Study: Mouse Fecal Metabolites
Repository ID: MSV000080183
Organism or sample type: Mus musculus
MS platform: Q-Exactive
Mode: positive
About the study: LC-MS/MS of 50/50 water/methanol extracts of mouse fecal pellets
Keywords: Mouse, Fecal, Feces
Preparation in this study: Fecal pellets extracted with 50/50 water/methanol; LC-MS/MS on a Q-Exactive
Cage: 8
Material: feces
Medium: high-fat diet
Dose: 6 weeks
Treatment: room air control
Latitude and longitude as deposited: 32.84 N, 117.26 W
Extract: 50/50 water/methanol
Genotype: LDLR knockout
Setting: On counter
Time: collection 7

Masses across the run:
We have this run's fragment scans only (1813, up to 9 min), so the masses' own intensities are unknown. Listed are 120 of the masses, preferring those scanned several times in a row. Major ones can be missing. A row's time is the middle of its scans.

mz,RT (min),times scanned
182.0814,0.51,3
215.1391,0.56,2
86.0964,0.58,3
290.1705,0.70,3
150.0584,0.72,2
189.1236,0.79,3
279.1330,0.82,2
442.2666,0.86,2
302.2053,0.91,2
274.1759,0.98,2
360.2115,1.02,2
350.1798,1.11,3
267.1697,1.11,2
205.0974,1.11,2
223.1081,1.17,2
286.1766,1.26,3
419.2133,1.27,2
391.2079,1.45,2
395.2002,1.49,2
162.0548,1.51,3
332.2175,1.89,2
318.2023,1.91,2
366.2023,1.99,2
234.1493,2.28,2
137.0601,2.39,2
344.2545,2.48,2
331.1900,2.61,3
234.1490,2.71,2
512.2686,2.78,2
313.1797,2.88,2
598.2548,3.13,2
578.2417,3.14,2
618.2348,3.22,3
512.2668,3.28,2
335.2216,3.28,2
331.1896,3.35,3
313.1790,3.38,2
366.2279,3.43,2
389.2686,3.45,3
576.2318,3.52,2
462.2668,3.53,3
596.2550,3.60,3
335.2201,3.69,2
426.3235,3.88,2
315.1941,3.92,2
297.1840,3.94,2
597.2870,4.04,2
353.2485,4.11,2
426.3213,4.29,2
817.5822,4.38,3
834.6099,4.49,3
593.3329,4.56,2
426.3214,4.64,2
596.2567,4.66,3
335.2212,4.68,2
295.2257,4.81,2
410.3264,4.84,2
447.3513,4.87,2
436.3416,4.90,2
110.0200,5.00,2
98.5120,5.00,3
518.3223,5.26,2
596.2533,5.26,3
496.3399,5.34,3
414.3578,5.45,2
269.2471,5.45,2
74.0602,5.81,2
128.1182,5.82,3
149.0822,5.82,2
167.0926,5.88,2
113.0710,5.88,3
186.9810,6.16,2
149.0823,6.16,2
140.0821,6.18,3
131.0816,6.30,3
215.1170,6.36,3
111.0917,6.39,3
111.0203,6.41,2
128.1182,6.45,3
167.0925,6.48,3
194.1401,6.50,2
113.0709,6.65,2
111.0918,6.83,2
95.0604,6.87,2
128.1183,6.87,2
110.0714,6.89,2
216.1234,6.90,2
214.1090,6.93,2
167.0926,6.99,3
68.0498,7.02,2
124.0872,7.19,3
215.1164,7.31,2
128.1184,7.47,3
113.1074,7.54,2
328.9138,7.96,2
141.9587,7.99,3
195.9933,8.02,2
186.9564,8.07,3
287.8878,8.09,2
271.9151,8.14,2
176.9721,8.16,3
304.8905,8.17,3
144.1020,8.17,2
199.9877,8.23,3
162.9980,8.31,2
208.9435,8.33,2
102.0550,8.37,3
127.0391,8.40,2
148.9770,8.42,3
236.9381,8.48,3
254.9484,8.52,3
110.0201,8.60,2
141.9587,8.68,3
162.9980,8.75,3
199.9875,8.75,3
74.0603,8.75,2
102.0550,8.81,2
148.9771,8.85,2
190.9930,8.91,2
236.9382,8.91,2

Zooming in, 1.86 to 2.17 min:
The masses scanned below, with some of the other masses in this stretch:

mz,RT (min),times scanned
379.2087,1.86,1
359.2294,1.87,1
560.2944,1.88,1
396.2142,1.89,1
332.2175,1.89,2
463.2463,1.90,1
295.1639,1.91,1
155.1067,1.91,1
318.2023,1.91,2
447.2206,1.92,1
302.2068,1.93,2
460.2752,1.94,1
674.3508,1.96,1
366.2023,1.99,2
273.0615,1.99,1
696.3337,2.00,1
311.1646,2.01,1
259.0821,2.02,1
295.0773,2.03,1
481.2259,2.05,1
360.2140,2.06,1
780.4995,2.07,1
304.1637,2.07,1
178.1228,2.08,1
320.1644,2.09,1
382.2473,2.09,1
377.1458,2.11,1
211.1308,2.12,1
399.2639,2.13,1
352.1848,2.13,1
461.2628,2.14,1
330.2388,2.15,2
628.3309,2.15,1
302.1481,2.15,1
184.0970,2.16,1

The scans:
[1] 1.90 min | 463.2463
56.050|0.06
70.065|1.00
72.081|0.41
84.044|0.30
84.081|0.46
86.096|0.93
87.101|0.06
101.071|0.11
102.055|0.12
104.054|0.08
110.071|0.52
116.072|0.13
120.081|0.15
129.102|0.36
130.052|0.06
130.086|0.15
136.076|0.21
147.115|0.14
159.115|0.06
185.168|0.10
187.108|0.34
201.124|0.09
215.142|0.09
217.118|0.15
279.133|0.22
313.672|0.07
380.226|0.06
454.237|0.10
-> Fragments with one fitting formula: 136.076 C8H10NO+, 130.086 C6H12NO2+, 129.102 C6H13N2O+, 120.081 C8H10N+, 102.055 C4H8NO2+, 101.071 C4H9N2O+, 86.096 C5H12N+, 84.081 C5H10N+, 84.044 C4H6NO+, 72.081 C4H10N+, 70.065 C4H8N+, 56.050 C3H6N+. Possible markers: 136.076 (tyrosine immonium), 86.096 (leucine or isoleucine immonium), 84.081 (lysine or pipecolate immonium).

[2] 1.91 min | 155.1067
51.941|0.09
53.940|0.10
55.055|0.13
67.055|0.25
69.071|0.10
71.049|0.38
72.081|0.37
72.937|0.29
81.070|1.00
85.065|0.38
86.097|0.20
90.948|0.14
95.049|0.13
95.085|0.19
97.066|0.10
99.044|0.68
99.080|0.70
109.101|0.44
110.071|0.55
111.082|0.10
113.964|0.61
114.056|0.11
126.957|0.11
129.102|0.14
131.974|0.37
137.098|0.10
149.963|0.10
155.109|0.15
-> Mass differences fit CH2O2 to 109.101, C4H8 to 99.044, C2H4O2 to 95.085. Fragments with one fitting formula: 109.101 C8H13+, 95.085 C7H11+, 86.097 C5H12N+, 81.070 C6H9+, 71.049 C4H7O+, 69.071 C5H9+, 67.055 C5H7+, 55.055 C4H7+. Possible markers: 86.097 (leucine or isoleucine immonium).

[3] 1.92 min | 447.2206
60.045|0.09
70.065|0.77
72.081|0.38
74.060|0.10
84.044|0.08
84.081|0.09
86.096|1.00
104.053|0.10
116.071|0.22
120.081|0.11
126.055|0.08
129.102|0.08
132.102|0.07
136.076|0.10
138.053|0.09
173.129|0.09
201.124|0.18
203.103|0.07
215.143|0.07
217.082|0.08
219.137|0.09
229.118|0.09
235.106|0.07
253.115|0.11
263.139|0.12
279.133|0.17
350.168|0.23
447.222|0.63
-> C20H32N4NaO6+; most likely C20H32N4O6 as [M+Na]+. No structure assigned. Confidence 0.90.
Structure candidates for C20H32N4O6 [M+Na]+, most likely first: 0.11 CC(=O)NC(C)C(=O)NC(C(=O)N1CCCC1C(=O)N1CCCC1C(=O)O)C(C)C (in silico); 0.89 none of these
Peak formulas, by exact mass: 447.222 = precursor; 350.168 = C15H25N3NaO5+ (loss of C5H7NO); 263.139 = C14H19N2O3+ (loss of C6H13N2NaO3); 235.106 = C10H16N2NaO3+; 229.118 = C10H17N2O4+; 217.082 = C8H13N2O5+; 215.143 = C15H19O+; 203.103 = C8H15N2O4+; 201.124 = C9H17N2O3+; 173.129 = C8H17N2O2+; 138.053 = C5H9NNaO2+; 136.076 = C8H10NO+; 132.102 = C6H14NO2+; 129.102 = C6H13N2O+; 126.055 = C6H8NO2+; 120.081 = C8H10N+; 116.071 = C5H10NO2+; 86.096 = C5H12N+; 84.081 = C5H10N+; 84.044 = C4H6NO+; 74.060 = C3H8NO+; 72.081 = C4H10N+; 70.065 = C4H8N+; 60.045 = C2H6NO+

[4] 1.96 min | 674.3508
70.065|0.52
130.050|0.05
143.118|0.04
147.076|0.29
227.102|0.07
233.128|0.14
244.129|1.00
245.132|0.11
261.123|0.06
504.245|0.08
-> [M+H]+ of C32H47N7O9; a weak lead is CC(N)C(=O)NC(C(=O)N1CCCC1C(=O)NC(Cc1ccc(O)cc1)C(=O)N1CCCC1C(=O)NC(CCC(N)=O)C(=O)O)C(C)C or something close to it. Confidence 0.56. Likely class: Carboxylic acids and derivatives.
Peak formulas, by exact mass: 504.245 = C24H34N5O7+ (loss of C8H14N2O2); 261.123 = C14H17N2O3+; 244.129 = C10H18N3O4+; 233.128 = C13H17N2O2+; 227.102 = C10H15N2O4+; 147.076 = C5H11N2O3+; 143.118 = C7H15N2O+; 130.050 = C5H8NO3+; 70.065 = C4H8N+

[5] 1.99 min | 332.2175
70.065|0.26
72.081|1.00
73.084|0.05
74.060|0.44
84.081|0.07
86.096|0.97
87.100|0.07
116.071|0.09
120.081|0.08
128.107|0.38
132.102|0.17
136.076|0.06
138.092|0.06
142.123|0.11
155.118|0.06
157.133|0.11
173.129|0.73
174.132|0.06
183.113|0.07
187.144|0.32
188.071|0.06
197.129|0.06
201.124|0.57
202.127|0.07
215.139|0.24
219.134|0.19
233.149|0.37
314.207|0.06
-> C15H30N3O5+; most likely C15H29N3O5 as [M+H]+. No structure assigned. Confidence 0.98. Likely class: Polypeptides.
Structure candidates for C15H29N3O5 [M+H]+, most likely first: 0.07 Leu-Thr-Val, CC(C)CC(N)C(=O)NC(C(=O)NC(C(=O)O)C(C)C)C(C)O; 0.07 Val-Thr-Leu, CC(C)CC(NC(=O)C(NC(=O)C(N)C(C)C)C(C)O)C(=O)O; 0.86 none of these
Peak formulas, by exact mass: 314.207 = C15H28N3O4+ (loss of H2O); 233.149 = C10H21N2O4+ (loss of C5H9NO); 219.134 = C9H19N2O4+ (loss of C6H11NO); 215.139 = C10H19N2O3+ (loss of C5H11NO2); 201.124 = C9H17N2O3+ (loss of C6H13NO2); 197.129 = C10H17N2O2+ (loss of C5H13NO3); 187.144 = C9H19N2O2+ (loss of C6H11NO3); 183.113 = C9H15N2O2+ (loss of C6H15NO3); 173.129 = C8H17N2O2+ (loss of C7H13NO3); 157.133 = C8H17N2O+ (loss of C7H13NO4); 155.118 = C8H15N2O+ (loss of C7H15NO4); 142.123 = C8H16NO+ (loss of C7H14N2O4); 138.092 = C8H12NO+ (loss of C7H18N2O4); 136.076 = C8H10NO+; 132.102 = C6H14NO2+; 128.107 = C7H14NO+; 120.081 = C8H10N+; 116.071 = C5H10NO2+; 86.096 = C5H12N+; 84.081 = C5H10N+; 74.060 = C3H8NO+; 72.081 = C4H10N+; 70.065 = C4H8N+

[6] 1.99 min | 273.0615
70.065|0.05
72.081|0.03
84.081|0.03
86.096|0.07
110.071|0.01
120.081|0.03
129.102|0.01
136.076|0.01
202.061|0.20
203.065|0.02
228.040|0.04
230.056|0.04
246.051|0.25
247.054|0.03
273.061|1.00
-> C12H9N4O4+; most likely C12H8N4O4 as [M+H]+. No structure assigned. Confidence 0.87. Likely class: Pteridines and derivatives.
Structure candidates for C12H8N4O4 [M+H]+, most likely first: 0.10 5-methyl-[1,3]benzodioxolo[5,6-g]pteridine-7,9-dione, Cn1c2nc(=O)[nH]c(=O)c-2nc2cc3c(cc21)OCO3; 0.08 7-methyl-2,4-dioxo-1H-benzo[g]pteridine-8-carboxylic acid, Cc1cc2nc3c(=O)[nH]c(=O)[nH]c3nc2cc1C(=O)O; 0.07 8-methyl-2,4-dioxo-1H-benzo[g]pteridine-7-carboxylic acid, Cc1cc2nc3[nH]c(=O)[nH]c(=O)c3nc2cc1C(=O)O; 0.75 none of these
Peak formulas, by exact mass: 273.061 = precursor; 246.051 = C11H8N3O4+ (loss of HCN); 230.056 = C11H8N3O3+ (loss of HNCO); 228.040 = C11H6N3O3+ (loss of CH3NO); 202.061 = C10H8N3O2+ (loss of C2HNO2)

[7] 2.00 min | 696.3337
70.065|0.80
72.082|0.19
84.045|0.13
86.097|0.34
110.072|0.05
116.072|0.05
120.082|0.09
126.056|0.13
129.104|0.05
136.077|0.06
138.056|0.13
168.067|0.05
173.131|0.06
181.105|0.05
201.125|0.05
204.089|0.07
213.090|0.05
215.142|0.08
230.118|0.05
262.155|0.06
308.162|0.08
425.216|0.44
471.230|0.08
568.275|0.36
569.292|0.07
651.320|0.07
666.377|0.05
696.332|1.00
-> Appears at about the same time as scan 4, and together they fit one molecule, C32H47N7O9, as [M+H]+ there and [M+Na]+ here. [M+Na]+ of C32H47N7O9; a weak lead is CC(N)C(=O)NC(C(=O)N1CCCC1C(=O)NC(Cc1ccc(O)cc1)C(=O)N1CCCC1C(=O)NC(CCC(N)=O)C(=O)O)C(C)C or something close to it. Confidence 0.50. Likely class: Carboxylic acids and derivatives. Another ion of the same compound would help confirm this.
Peak formulas, by exact mass: 696.332 = precursor; 230.118 = C14H16NO2+; 201.125 = C12H18NaO+; 138.056 = C7H8NO2+; 126.056 = C6H8NO2+; 86.097 = C5H12N+; 84.045 = C4H6NO+; 72.082 = C4H10N+; 70.065 = C4H8N+

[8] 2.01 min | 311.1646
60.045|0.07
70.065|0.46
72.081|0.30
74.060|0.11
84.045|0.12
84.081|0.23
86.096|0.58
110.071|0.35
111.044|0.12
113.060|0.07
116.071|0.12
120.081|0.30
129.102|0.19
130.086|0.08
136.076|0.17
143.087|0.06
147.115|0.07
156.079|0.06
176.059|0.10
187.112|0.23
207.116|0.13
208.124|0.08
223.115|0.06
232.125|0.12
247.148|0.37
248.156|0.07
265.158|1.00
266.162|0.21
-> Mass differences fit CH2O2 + H2O to 247.148. Fragments with one fitting formula: 130.086 C6H12NO2+, 120.081 C8H10N+, 116.071 C5H10NO2+, 111.044 C6H7O2+, 86.096 C5H12N+, 84.081 C5H10N+, 84.045 C4H6NO+, 74.060 C3H8NO+, 72.081 C4H10N+, 70.065 C4H8N+, 60.045 C2H6NO+. Possible markers: 120.081 (phenylalanine immonium), 86.096 (leucine or isoleucine immonium), 84.081 (lysine or pipecolate immonium).

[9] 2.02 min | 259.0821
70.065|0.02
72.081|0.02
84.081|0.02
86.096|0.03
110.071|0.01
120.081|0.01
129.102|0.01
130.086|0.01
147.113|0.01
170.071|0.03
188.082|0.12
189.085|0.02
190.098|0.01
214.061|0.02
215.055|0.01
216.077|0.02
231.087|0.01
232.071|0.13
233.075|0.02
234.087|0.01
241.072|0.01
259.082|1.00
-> C12H11N4O3+; most likely C12H10N4O3 as [M+H]+. No structure assigned. Confidence 0.85. Likely class: Pteridines and derivatives.
Structure candidates for C12H10N4O3 [M+H]+, most likely first: 0.17 11-hydroxylumichrome, Cc1cc2nc3[nH]c(=O)[nH]c(=O)c3nc2cc1CO; 0.04 8-methoxy-7-methyl-1H-benzo[g]pteridine-2,4-dione, COc1cc2nc3[nH]c(=O)[nH]c(=O)c3nc2cc1C; 0.03 8-(hydroxymethyl)-7-methyl-1H-benzo[g]pteridine-2,4-dione, Cc1cc2nc3c(=O)[nH]c(=O)nc-3[nH]c2cc1CO (in silico); 0.76 none of these
Peak formulas, by exact mass: 259.082 = precursor; 241.072 = C12H9N4O2+ (loss of H2O); 232.071 = C11H10N3O3+ (loss of HCN); 231.087 = C11H11N4O2+ (loss of CO); 216.077 = C11H10N3O2+ (loss of HNCO); 214.061 = C11H8N3O2+ (loss of CH3NO); 188.082 = C10H10N3O+ (loss of C2HNO2); 170.071 = C10H8N3+ (loss of C2H3NO3)

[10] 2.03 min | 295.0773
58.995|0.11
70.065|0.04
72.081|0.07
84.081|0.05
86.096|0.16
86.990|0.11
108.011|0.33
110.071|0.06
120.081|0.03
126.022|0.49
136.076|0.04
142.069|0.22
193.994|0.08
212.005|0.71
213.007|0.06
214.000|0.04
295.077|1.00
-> C10H19N2O4S2+; most likely C10H18N2O4S2 as [M+H]+. No structure assigned. Confidence 0.81. Likely class: Carboxylic acids and derivatives.
Structure candidates for C10H18N2O4S2 [M+H]+, most likely first: 0.48 CCC(C)C1=NC(C(=O)NCCS(=O)(=O)O)CS1; 0.52 none of these
Peak formulas, by exact mass: 295.077 = precursor; 214.000 = C8H8NO2S2+; 212.005 = C5H10NO4S2+ (loss of C5H9N); 193.994 = C5H8NO3S2+ (loss of C5H11NO); 142.069 = C7H12NS+ (loss of C3H7NO4S); 136.076 = C8H10NO+; 126.022 = C2H8NO3S+ (loss of C8H11NOS); 120.081 = C8H10N+; 108.011 = C2H6NO2S+ (loss of C8H13NO2S); 86.990 = C3H3OS+; 86.096 = C5H12N+; 84.081 = C5H10N+; 72.081 = C4H10N+; 70.065 = C4H8N+; 58.995 = C2H3S+

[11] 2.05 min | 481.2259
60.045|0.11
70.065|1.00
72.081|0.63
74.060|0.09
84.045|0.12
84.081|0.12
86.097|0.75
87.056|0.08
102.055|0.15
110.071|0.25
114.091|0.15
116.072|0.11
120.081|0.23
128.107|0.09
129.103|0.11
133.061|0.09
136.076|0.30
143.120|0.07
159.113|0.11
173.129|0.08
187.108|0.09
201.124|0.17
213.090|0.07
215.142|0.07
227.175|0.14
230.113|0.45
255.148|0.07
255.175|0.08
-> Fragments with one fitting formula: 136.076 C8H10NO+, 129.103 C6H13N2O+, 128.107 C7H14NO+, 120.081 C8H10N+, 102.055 C4H8NO2+, 87.056 C3H7N2O+, 86.097 C5H12N+, 84.081 C5H10N+, 84.045 C4H6NO+, 74.060 C3H8NO+, 72.081 C4H10N+, 70.065 C4H8N+, 60.045 C2H6NO+. Possible markers: 136.076 (tyrosine immonium), 120.081 (phenylalanine immonium), 86.097 (leucine or isoleucine immonium).

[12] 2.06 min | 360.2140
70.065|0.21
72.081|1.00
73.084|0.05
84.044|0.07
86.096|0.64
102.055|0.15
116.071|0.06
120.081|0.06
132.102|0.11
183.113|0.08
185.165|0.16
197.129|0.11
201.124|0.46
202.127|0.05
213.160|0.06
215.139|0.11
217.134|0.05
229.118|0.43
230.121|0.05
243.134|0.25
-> C16H30N3O6+; most likely C16H29N3O6 as [M+H]+. No structure assigned. Confidence 1.00.
Structure candidates for C16H29N3O6 [M+H]+, most likely first: 0.07 Val-Glu-Ile, CCC(C)C(NC(=O)C(CCC(=O)O)NC(=O)C(N)C(C)C)C(=O)O; 0.03 Glu-Val-Ile, CCC(C)C(NC(=O)C(NC(=O)C(N)CCC(=O)O)C(C)C)C(=O)O; 0.90 none of these
Peak formulas, by exact mass: 243.134 = C11H19N2O4+ (loss of C5H11NO2); 229.118 = C10H17N2O4+ (loss of C6H13NO2); 217.134 = C13H17N2O+; 215.139 = C10H19N2O3+ (loss of C6H11NO3); 213.160 = C11H21N2O2+ (loss of C5H9NO4); 201.124 = C9H17N2O3+ (loss of C7H13NO3); 197.129 = C10H17N2O2+ (loss of C6H13NO4); 185.165 = C10H21N2O+ (loss of C6H9NO5); 183.113 = C9H15N2O2+ (loss of C7H15NO4); 132.102 = C6H14NO2+; 120.081 = C8H10N+; 116.071 = C5H10NO2+; 102.055 = C4H8NO2+; 86.096 = C5H12N+; 84.044 = C4H6NO+; 72.081 = C4H10N+; 70.065 = C4H8N+

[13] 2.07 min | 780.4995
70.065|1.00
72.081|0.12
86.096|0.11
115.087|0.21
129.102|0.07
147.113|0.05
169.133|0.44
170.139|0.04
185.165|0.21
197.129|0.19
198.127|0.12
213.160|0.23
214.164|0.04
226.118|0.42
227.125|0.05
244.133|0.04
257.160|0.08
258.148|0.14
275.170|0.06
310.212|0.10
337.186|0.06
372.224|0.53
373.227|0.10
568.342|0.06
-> [M+H]+ of C37H65N9O9; a weak lead is CC(C)CC(NC(=O)C(N)C(C)C)C(=O)N1CCCC1C(=O)NC(C(=O)N1CCCC1C(=O)NC(CCC(N)=O)C(=O)NC(CCCCN)C(=O)O)C(C)C or something close to it. Confidence 0.51. Likely class: Carboxylic acids and derivatives.
Structure candidates for C37H65N9O9 [M+H]+, most likely first: 0.14 CC(C)CC(NC(=O)C(N)C(C)C)C(=O)N1CCCC1C(=O)NC(C(=O)N1CCCC1C(=O)NC(CCC(N)=O)C(=O)NC(CCCCN)C(=O)O)C(C)C; 0.86 none of these
Peak formulas, by exact mass: 568.342 = C21H46N9O9+; 310.212 = C16H28N3O3+; 275.170 = C11H23N4O4+; 258.148 = C16H20NO2+; 257.160 = C11H21N4O3+; 244.133 = C15H18NO2+; 227.125 = C8H15N6O2+; 226.118 = C10H16N3O3+; 213.160 = C11H21N2O2+; 198.127 = C14H16N+; 197.129 = C10H17N2O2+; 185.165 = C10H21N2O+; 169.133 = C9H17N2O+; 147.113 = C6H15N2O2+; 129.102 = C6H13N2O+; 115.087 = C5H11N2O+; 86.096 = C5H12N+; 72.081 = C4H10N+; 70.065 = C4H8N+

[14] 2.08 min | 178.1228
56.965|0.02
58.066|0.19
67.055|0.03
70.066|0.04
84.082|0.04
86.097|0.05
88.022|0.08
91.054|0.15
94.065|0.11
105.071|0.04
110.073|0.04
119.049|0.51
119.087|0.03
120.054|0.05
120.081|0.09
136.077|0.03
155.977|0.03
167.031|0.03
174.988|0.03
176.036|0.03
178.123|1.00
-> C11H16NO+; most likely C11H15NO as [M+H]+. No structure assigned. Confidence 0.89.
Peak formulas, by exact mass: 178.123 = precursor; 120.081 = C8H10N+ (loss of C3H6O); 119.049 = C8H7O+ (loss of C3H9N); 94.065 = C6H8N+ (loss of C5H8O); 91.054 = C7H7+ (loss of C4H9NO); 86.097 = C5H12N+ (loss of C6H4O); 84.082 = C5H10N+ (loss of C6H6O); 70.066 = C4H8N+ (loss of C7H8O); 67.055 = C5H7+ (loss of C6H9NO); 58.066 = C3H8N+ (loss of C8H8O)

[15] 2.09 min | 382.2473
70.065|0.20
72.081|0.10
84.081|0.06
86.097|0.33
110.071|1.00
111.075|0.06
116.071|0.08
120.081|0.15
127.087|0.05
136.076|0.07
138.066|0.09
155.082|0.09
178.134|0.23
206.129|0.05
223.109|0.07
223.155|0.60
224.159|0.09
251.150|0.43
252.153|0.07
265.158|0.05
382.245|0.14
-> [M+H]+ of C18H31N5O4; a weak lead is CCC(C)C(NC(=O)C(Cc1cnc[nH]1)NC(=O)C(N)CC(C)C)C(=O)O or something close to it. Confidence 0.52. Likely class: Polypeptides.
Peak formulas, by exact mass: 382.245 = precursor; 251.150 = C12H19N4O2+ (loss of C6H13NO2); 223.155 = C11H19N4O+ (loss of C7H13NO3); 223.109 = C11H15N2O3+ (loss of C7H17N3O); 206.129 = C11H16N3O+ (loss of C7H16N2O3); 178.134 = C10H16N3+; 155.082 = C7H11N2O2+; 138.066 = C6H8N3O+; 136.076 = C8H10NO+; 127.087 = C6H11N2O+; 120.081 = C8H10N+; 116.071 = C5H10NO2+; 110.071 = C5H8N3+; 86.097 = C5H12N+; 84.081 = C5H10N+; 72.081 = C4H10N+; 70.065 = C4H8N+

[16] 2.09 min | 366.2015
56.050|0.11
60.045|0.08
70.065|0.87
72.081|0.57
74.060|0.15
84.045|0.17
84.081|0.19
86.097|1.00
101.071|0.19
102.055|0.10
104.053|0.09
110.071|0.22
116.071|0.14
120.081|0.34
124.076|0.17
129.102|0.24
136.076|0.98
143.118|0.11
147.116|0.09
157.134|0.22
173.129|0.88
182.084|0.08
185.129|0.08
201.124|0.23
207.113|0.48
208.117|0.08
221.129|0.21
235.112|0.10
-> [M+H]+ of C18H27N3O5; a weak lead is Thr-Val-Phe, CC(C)C(NC(=O)C(N)C(C)O)C(=O)NC(Cc1ccccc1)C(=O)O or something close to it. Confidence 0.57. Likely class: Polypeptides.
Peak formulas, by exact mass: 235.112 = C17H15O+; 221.129 = C12H17N2O2+ (loss of C6H11NO3); 207.113 = C11H15N2O2+ (loss of C7H13NO3); 201.124 = C9H17N2O3+ (loss of C9H11NO2); 185.129 = C9H17N2O2+ (loss of C9H11NO3); 173.129 = C8H17N2O2+ (loss of C10H11NO3); 157.134 = C8H17N2O+; 143.118 = C7H15N2O+; 136.076 = C8H10NO+; 129.102 = C6H13N2O+; 124.076 = C7H10NO+; 120.081 = C8H10N+; 116.071 = C5H10NO2+; 110.071 = C5H8N3+; 102.055 = C4H8NO2+; 101.071 = C4H9N2O+; 86.097 = C5H12N+; 84.081 = C5H10N+; 84.045 = C4H6NO+; 74.060 = C3H8NO+; 72.081 = C4H10N+; 70.065 = C4H8N+; 60.045 = C2H6NO+; 56.050 = C3H6N+

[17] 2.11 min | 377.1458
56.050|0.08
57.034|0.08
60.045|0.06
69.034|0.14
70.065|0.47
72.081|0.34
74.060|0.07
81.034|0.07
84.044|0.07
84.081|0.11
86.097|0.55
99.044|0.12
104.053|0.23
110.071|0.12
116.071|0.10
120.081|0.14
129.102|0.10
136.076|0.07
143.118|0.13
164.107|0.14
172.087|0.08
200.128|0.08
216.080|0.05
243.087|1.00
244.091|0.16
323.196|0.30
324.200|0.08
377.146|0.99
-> Likely Riboflavin, Cc1cc2nc3c(=O)[nH]c(=O)nc-3n(CC(O)C(O)C(O)CO)c2cc1C (C17H20N4O6, [M+H]+). Confidence 0.82. Likely class: Pteridines and derivatives.
Structure candidates for C17H20N4O6 [M+H]+, most likely first: 0.82 Riboflavin, Cc1cc2nc3c(=O)[nH]c(=O)nc-3n(CC(O)C(O)C(O)CO)c2cc1C; 0.04 Cc1cc2nc3[nH]c(=O)n(CC(O)C(O)C(O)CO)c(=O)c3nc2cc1C; 0.14 none of these
Peak formulas, by exact mass: 377.146 = precursor; 216.080 = C16H10N+; 172.087 = C10H10N3+; 164.107 = C10H14NO+; 143.118 = C7H15N2O+; 136.076 = C8H10NO+; 129.102 = C6H13N2O+; 120.081 = C8H10N+; 116.071 = C5H10NO2+; 110.071 = C5H8N3+; 99.044 = C5H7O2+; 86.097 = C5H12N+; 84.081 = C5H10N+; 84.044 = C4H6NO+; 81.034 = C5H5O+; 74.060 = C3H8NO+; 72.081 = C4H10N+; 70.065 = C4H8N+; 69.034 = C4H5O+; 60.045 = C2H6NO+; 57.034 = C3H5O+; 56.050 = C3H6N+

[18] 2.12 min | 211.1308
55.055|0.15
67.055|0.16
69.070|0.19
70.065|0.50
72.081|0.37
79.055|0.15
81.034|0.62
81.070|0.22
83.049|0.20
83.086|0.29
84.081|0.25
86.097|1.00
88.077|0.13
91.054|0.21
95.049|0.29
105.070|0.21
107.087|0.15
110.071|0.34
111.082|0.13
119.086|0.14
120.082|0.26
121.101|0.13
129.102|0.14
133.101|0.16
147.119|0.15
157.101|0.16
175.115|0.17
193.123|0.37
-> Fragments with one fitting formula: 88.077 C4H10NO+, 86.097 C5H12N+, 83.086 C6H11+, 72.081 C4H10N+, 69.070 C5H9+, 55.055 C4H7+. Possible markers: 86.097 (leucine or isoleucine immonium).

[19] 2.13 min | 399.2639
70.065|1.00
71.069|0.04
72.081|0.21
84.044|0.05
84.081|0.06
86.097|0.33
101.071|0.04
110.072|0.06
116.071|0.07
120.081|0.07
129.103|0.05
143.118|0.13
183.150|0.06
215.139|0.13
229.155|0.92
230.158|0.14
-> Formula candidates: C24H35N2O3+ 0.58. If right, neutral C24H34N2O3, [M+H]+. If C24H35N2O3+: assigned product ions: 229.155 C11H21N2O3+, 215.139 C10H19N2O3+, 183.150 C10H19N2O+, 143.118 C7H15N2O+, 129.103 C6H13N2O+, 120.081 C8H10N+, 116.071 C5H10NO2+, 101.071 C4H9N2O+, 86.097 C5H12N+, 84.081 C5H10N+, 84.044 C4H6NO+, 72.081 C4H10N+, 70.065 C4H8N+.

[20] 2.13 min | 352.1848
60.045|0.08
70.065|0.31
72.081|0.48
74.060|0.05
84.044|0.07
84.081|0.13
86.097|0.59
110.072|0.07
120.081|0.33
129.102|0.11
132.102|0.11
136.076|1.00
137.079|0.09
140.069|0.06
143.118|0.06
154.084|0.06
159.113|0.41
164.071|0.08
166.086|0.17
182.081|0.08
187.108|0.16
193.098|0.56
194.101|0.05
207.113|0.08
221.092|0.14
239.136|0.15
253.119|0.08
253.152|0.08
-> [M+H]+ of C17H25N3O5; a weak lead is Gly-Tyr-Ile, CCC(C)C(NC(=O)C(Cc1ccc(O)cc1)NC(=O)CN)C(=O)O or something close to it. Confidence 0.52.
Structure candidates for C17H25N3O5 [M+H]+, most likely first: 0.08 Gly-Tyr-Ile, CCC(C)C(NC(=O)C(Cc1ccc(O)cc1)NC(=O)CN)C(=O)O; 0.05 Gly-Tyr-Leu, CC(C)CC(NC(=O)C(Cc1ccc(O)cc1)NC(=O)CN)C(=O)O; 0.04 Gly-Leu-Tyr, CC(C)CC(NC(=O)CN)C(=O)NC(Cc1ccc(O)cc1)C(=O)O; 0.83 none of these
Peak formulas, by exact mass: 253.119 = C12H17N2O4+ (loss of C5H9NO); 221.092 = C11H13N2O3+ (loss of C6H13NO2); 207.113 = C11H15N2O2+ (loss of C6H11NO3); 193.098 = C10H13N2O2+ (loss of C7H13NO3); 187.108 = C8H15N2O3+ (loss of C9H11NO2); 182.081 = C9H12NO3+ (loss of C8H14N2O2); 166.086 = C9H12NO2+ (loss of C8H14N2O3); 164.071 = C9H10NO2+ (loss of C8H16N2O3); 159.113 = C7H15N2O2+ (loss of C10H11NO3); 143.118 = C7H15N2O+; 136.076 = C8H10NO+; 132.102 = C6H14NO2+; 129.102 = C6H13N2O+; 120.081 = C8H10N+; 110.072 = C5H8N3+; 86.097 = C5H12N+; 84.081 = C5H10N+; 84.044 = C4H6NO+; 74.060 = C3H8NO+; 72.081 = C4H10N+; 70.065 = C4H8N+; 60.045 = C2H6NO+

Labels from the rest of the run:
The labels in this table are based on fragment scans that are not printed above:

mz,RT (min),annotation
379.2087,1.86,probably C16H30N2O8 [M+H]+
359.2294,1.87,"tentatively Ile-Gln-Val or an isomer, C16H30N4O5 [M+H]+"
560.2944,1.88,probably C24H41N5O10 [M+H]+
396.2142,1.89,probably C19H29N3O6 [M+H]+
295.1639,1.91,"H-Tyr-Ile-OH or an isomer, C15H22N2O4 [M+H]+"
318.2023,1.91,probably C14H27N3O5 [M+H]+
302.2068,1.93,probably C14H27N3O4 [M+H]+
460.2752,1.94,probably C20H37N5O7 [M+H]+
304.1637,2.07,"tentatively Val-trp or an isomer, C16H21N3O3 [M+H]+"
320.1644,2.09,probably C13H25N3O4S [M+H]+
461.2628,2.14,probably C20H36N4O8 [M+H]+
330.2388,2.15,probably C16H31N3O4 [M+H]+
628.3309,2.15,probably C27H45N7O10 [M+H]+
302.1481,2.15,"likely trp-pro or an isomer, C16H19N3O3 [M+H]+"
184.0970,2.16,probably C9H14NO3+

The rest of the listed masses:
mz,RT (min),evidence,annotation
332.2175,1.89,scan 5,probably C15H29N3O5 [M+H]+
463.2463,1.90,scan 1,unknown
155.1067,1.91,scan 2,unknown
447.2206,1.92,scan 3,probably C20H32N4O6 [M+Na]+
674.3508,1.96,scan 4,"tentatively CC(N)C(=O)NC(C(=O)N1CCCC1C(=O)NC(Cc1ccc(O)cc1)C(=O)N1CCCC1C(=O)NC(CCC(N)=O)C(=O)O)C(C)C or an isomer, C32H47N7O9 [M+H]+"
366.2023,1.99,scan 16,"tentatively Thr-Val-Phe or an isomer, C18H27N3O5 [M+H]+"
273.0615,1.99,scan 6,probably C12H8N4O4 [M+H]+
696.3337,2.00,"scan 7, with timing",probably [M+Na]+ of the molecule that gives 674.3508 (C32H47N7O9)
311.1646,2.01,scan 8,unknown
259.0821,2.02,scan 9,probably C12H10N4O3 [M+H]+
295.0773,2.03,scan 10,probably C10H18N2O4S2 [M+H]+
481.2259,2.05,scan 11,unknown
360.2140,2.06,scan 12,probably C16H29N3O6 [M+H]+
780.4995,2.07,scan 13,"tentatively CC(C)CC(NC(=O)C(N)C(C)C)C(=O)N1CCCC1C(=O)NC(C(=O)N1CCCC1C(=O)NC(CCC(N)=O)C(=O)NC(CCCCN)C(=O)O)C(C)C or an isomer, C37H65N9O9 [M+H]+"
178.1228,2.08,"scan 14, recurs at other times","probably C11H15NO [M+H]+ (perhaps background, or a peak's tail)"
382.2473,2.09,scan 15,"tentatively CCC(C)C(NC(=O)C(Cc1cnc[nH]1)NC(=O)C(N)CC(C)C)C(=O)O or an isomer, C18H31N5O4 [M+H]+"
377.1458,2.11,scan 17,"likely Riboflavin, C17H20N4O6 [M+H]+"
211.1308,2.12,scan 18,unknown
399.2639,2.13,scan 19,unknown
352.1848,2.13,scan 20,"tentatively Gly-Tyr-Ile or an isomer, C17H25N3O5 [M+H]+"

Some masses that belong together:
- At 1.96 min, 2 masses probably come from one molecule, tentatively CC(N)C(=O)NC(C(=O)N1CCCC1C(=O)NC(Cc1ccc(O)cc1)C(=O)N1CCCC1C(=O)NC(CCC(N)=O)C(=O)O)C(C)C or an isomer (C32H47N7O9): 674.3508 [M+H]+ and 696.3337 [M+Na]+.